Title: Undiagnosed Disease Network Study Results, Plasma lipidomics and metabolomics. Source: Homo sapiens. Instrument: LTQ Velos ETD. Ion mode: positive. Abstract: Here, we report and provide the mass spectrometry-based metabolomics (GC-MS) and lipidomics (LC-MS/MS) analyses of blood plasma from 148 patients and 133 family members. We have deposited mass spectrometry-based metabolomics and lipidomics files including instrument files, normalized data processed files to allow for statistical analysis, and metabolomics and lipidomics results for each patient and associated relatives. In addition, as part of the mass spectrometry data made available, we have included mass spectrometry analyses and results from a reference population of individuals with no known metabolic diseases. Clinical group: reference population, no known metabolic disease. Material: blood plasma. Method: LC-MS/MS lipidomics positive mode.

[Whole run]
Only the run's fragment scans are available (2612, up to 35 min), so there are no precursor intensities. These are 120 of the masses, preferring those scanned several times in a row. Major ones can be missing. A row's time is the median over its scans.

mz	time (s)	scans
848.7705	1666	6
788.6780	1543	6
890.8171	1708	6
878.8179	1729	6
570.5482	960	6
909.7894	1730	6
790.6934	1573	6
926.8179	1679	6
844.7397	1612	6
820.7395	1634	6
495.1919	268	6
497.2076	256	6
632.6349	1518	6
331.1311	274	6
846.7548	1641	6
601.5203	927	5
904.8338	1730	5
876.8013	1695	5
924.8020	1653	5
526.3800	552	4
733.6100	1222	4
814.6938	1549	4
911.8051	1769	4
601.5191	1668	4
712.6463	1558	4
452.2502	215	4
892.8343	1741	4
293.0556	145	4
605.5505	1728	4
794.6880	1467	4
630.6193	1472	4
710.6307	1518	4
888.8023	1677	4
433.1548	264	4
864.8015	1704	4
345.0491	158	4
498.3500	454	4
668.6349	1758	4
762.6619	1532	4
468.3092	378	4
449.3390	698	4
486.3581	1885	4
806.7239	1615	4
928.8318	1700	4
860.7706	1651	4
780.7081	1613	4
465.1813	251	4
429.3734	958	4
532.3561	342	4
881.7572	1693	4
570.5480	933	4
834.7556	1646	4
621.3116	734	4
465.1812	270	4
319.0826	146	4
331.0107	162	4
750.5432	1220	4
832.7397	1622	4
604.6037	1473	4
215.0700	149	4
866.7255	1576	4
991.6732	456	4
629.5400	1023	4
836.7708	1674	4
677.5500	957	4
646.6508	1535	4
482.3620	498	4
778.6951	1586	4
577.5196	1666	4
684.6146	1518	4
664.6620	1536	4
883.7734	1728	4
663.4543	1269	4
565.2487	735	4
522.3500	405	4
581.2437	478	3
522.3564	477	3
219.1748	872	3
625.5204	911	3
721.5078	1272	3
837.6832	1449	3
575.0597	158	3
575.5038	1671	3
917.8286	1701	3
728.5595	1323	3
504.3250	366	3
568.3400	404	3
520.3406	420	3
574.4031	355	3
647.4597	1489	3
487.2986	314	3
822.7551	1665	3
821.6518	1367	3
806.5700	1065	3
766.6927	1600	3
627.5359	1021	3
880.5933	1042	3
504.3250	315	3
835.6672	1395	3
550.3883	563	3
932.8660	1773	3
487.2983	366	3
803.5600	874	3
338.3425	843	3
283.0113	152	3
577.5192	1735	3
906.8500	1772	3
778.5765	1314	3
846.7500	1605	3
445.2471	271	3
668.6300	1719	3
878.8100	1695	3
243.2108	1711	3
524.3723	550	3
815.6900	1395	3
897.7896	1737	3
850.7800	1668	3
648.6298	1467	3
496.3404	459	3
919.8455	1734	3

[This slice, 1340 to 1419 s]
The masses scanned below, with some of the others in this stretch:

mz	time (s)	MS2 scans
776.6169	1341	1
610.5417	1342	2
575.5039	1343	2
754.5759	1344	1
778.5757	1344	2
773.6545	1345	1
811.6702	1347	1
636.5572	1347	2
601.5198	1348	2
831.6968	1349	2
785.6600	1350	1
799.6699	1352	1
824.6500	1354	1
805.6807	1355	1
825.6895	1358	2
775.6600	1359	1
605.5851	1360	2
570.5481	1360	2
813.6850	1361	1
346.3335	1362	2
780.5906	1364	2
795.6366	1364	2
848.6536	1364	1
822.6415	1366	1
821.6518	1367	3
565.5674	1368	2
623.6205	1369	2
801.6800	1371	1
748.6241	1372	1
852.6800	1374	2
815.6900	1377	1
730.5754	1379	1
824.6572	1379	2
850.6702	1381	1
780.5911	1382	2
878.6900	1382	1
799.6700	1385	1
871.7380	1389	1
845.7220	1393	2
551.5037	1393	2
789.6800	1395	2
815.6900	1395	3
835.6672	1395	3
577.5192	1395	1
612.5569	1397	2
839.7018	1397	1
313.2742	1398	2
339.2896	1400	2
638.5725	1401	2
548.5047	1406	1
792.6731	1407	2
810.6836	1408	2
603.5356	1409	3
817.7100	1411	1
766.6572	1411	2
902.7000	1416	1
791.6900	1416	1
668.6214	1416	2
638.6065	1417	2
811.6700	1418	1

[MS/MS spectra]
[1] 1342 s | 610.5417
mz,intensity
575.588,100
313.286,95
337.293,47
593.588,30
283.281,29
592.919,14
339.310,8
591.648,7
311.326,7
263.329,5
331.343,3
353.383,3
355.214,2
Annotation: The ion is C37H72NO5+. This scan alone may not settle the call.

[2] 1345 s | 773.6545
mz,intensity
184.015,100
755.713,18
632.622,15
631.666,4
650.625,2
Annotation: Best ion formula, uncertain: C44H90N2O6P+. This scan alone may not settle the call.

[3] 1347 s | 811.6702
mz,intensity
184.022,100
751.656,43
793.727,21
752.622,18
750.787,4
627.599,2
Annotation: Best ion formula, uncertain: C47H92N2O6P+. This scan alone may not settle the call. Much of the strong signal is not assigned to this ion.

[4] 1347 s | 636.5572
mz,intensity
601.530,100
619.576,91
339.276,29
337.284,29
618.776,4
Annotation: The ion is C39H74NO5+. This scan alone may not settle the call. Much of the strong signal is not assigned to this ion.

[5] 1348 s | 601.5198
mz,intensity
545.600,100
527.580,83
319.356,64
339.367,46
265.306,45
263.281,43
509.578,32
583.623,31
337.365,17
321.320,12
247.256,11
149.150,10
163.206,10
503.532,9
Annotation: Best ion formula, uncertain: C39H69O4+. This scan alone may not settle the call.

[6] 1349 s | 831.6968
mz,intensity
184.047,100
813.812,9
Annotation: Best ion formula, uncertain: C47H96N2O7P+. This scan alone may not settle the call.

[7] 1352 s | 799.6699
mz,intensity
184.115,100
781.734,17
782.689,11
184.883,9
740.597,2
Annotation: Best ion formula, uncertain: C46H92N2O6P+. This scan alone may not settle the call. Much of the strong signal is not assigned to this ion.

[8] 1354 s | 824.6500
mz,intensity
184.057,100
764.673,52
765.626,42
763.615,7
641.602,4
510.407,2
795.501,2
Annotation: Best ion formula, uncertain: C48H91NO7P+. This scan alone may not settle the call.

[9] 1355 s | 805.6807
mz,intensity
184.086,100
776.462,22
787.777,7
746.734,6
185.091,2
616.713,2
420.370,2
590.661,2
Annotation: Best ion formula, uncertain: C45H94N2O7P+. This scan alone may not settle the call.

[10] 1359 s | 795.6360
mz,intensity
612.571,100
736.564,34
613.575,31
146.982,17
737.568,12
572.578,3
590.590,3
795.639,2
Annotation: Likely formula C44H89N2O6P ([M+Na]+, ion C44H89N2NaO6P+). Likely class: Sphingolipids.
Assigned peaks: 795.639 = C44H89N2NaO6P+ (precursor); 736.564 = C41H80NNaO6P+ (C3H9N lost); 146.982 = C2H5NaO4P+

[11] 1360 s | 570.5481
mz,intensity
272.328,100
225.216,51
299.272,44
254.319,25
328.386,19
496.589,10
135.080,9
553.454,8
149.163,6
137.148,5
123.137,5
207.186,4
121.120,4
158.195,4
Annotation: Best ion formula, uncertain: C35H72NO4+. This scan alone may not settle the call.

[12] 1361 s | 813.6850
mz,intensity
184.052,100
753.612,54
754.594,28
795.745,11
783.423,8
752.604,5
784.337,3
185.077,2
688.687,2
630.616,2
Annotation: Lipid SM 42:2;O2 (C47H93N2O6P, [M+H]+); chains and positions are not fixed. This scan alone may not settle the call.

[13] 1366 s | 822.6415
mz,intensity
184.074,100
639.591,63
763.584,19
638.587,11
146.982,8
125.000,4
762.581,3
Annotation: Tentatively the lipid PC O-40:5 (C48H88NO7P, [M+H]+).
Assigned peaks: 638.587 = C43H76NO2+; 184.074 = C5H15NO4P+

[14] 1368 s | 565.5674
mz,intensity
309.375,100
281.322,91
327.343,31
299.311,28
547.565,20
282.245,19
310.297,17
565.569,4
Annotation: Best ion formula, uncertain: C36H73N2O2+. Much of the strong signal is not assigned to this ion.

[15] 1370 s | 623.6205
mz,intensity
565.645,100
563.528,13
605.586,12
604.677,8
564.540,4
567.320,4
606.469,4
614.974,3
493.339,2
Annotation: Reads as inorganic or metal-containing ion.

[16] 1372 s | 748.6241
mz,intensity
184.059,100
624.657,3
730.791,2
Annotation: Best ion formula, uncertain: C42H87NO7P+. This scan alone may not settle the call.

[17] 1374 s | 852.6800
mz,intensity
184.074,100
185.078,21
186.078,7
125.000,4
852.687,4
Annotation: Tentatively the lipid PC O-42:5 (C50H92NO7P, [M+H]+). The selected precursor is its M+2 isotope peak.

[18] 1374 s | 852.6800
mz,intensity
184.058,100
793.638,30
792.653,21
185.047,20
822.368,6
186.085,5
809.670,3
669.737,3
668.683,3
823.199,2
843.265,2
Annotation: Best ion formula, uncertain: C50H93NO7P+. The selected precursor is its M+2 isotope peak.

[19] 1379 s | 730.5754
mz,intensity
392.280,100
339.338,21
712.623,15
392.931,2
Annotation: Best ion formula, uncertain: C41H81NO7P+.
Assigned peaks: 392.280 = C23H38NO4+

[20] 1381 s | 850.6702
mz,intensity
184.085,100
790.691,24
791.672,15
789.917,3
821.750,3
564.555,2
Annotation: Best ion formula, uncertain: C50H93NO7P+. This scan alone may not settle the call.

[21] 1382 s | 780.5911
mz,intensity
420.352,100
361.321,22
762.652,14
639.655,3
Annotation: Probably PE 40:3, C45H84NO8P, as [M+H-H2O]+. This scan alone may not settle the call.

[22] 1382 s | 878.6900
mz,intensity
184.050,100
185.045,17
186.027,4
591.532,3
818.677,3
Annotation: Best ion formula, uncertain: C52H95NO7P+. The selected precursor is its M+2 isotope peak.

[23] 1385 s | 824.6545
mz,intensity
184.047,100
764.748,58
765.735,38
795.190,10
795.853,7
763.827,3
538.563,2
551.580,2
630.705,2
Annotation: Best ion formula, uncertain: C48H91NO7P+. This scan alone may not settle the call.

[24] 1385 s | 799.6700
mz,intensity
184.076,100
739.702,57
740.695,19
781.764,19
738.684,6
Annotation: Likely formula C46H91N2O6P ([M+H]+, ion C46H92N2O6P+). This scan alone may not settle the call.
Assigned peaks: 184.076 = C12H10NO+

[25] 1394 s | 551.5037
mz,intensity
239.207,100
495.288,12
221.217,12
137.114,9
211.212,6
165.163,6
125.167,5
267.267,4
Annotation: The ion is C35H67O4+. This scan alone may not settle the call.

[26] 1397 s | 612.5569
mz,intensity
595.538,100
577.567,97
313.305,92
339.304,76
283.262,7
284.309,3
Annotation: The ion is C37H74NO5+. This scan alone may not settle the call. Much of the strong signal is not assigned to this ion.

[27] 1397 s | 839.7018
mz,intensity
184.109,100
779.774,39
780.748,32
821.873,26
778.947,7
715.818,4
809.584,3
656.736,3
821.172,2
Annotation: Likely formula C49H95N2O6P ([M+H]+, ion C49H96N2O6P+). Likely class: Sphingolipids. This scan alone may not settle the call.
Assigned peaks: 184.109 = C6H19NO3P+

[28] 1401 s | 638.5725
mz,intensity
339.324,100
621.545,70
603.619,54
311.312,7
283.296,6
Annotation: Best ion formula, uncertain: C39H76NO5+.

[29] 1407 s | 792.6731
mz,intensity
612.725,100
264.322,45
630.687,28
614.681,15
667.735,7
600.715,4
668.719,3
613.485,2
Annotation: The ion is C48H90NO7+. This scan alone may not settle the call. Much of the strong signal is not assigned to this ion.

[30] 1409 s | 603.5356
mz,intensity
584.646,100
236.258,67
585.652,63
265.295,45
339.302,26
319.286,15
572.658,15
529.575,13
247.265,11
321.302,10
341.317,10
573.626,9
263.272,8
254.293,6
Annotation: Best ion formula, uncertain: C39H71O4+. Much of the strong signal is not assigned to this ion.

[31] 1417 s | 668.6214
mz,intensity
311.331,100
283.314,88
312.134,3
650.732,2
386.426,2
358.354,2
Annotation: Best ion formula, uncertain: C41H82NO5+.
Assigned peaks: 311.331 = C21H43O+

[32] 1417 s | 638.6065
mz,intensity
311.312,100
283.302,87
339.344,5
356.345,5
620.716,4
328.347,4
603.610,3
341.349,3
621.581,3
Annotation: Best ion formula, uncertain: C40H80NO4+. This scan alone may not settle the call.

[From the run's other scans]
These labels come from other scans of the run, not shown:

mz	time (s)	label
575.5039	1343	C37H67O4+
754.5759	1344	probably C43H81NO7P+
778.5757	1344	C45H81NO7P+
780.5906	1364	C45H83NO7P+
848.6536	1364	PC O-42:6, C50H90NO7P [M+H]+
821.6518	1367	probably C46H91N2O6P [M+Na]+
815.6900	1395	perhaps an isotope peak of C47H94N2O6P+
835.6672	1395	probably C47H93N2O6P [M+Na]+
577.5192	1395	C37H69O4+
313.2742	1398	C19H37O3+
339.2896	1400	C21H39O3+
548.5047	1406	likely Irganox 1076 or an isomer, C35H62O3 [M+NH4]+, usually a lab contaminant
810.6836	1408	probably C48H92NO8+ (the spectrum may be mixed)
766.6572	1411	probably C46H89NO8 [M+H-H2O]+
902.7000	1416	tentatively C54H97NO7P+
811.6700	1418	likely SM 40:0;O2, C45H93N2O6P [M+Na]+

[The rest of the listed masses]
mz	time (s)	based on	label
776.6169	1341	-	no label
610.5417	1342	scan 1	probably C37H72NO5+
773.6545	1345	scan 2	tentatively C44H90N2O6P+
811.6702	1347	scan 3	tentatively C47H92N2O6P+ (the spectrum may be mixed)
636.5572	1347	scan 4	probably C39H74NO5+ (the spectrum may be mixed)
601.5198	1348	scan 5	tentatively C39H69O4+
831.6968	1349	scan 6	tentatively C47H96N2O7P+
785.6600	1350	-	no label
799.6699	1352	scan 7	tentatively C46H92N2O6P+ (the spectrum may be mixed)
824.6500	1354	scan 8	tentatively C48H91NO7P+
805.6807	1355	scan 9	tentatively C45H94N2O7P+
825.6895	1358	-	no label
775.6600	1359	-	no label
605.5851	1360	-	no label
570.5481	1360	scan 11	tentatively C35H72NO4+
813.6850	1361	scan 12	likely SM 42:2;O2, C47H93N2O6P [M+H]+
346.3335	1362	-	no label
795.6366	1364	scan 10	probably C44H89N2O6P [M+Na]+
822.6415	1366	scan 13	tentatively PC O-40:5, C48H88NO7P [M+H]+
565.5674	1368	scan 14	tentatively C36H73N2O2+ (the spectrum may be mixed)
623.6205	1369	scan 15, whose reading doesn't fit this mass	no label
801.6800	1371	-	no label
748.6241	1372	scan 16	tentatively C42H87NO7P+
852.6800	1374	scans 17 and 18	perhaps an isotope peak of C50H93NO7P+
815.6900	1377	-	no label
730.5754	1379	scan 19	tentatively C41H81NO7P+
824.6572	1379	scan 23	tentatively C48H91NO7P+
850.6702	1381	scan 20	tentatively C50H93NO7P+
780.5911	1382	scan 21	likely PE 40:3, C45H84NO8P [M+H-H2O]+
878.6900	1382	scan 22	perhaps an isotope peak of C52H95NO7P+
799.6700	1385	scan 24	probably C46H91N2O6P [M+H]+
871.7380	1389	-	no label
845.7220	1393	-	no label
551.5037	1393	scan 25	probably C35H67O4+
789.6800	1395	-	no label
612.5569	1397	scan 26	probably C37H74NO5+ (the spectrum may be mixed)
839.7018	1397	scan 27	probably C49H95N2O6P [M+H]+
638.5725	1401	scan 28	tentatively C39H76NO5+
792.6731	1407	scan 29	probably C48H90NO7+ (the spectrum may be mixed)
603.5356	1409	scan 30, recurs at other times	tentatively C39H71O4+ (the spectrum may be mixed) (perhaps background, or a peak's tail)
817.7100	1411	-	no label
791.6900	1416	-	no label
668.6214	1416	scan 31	tentatively C41H82NO5+
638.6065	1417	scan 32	tentatively C40H80NO4+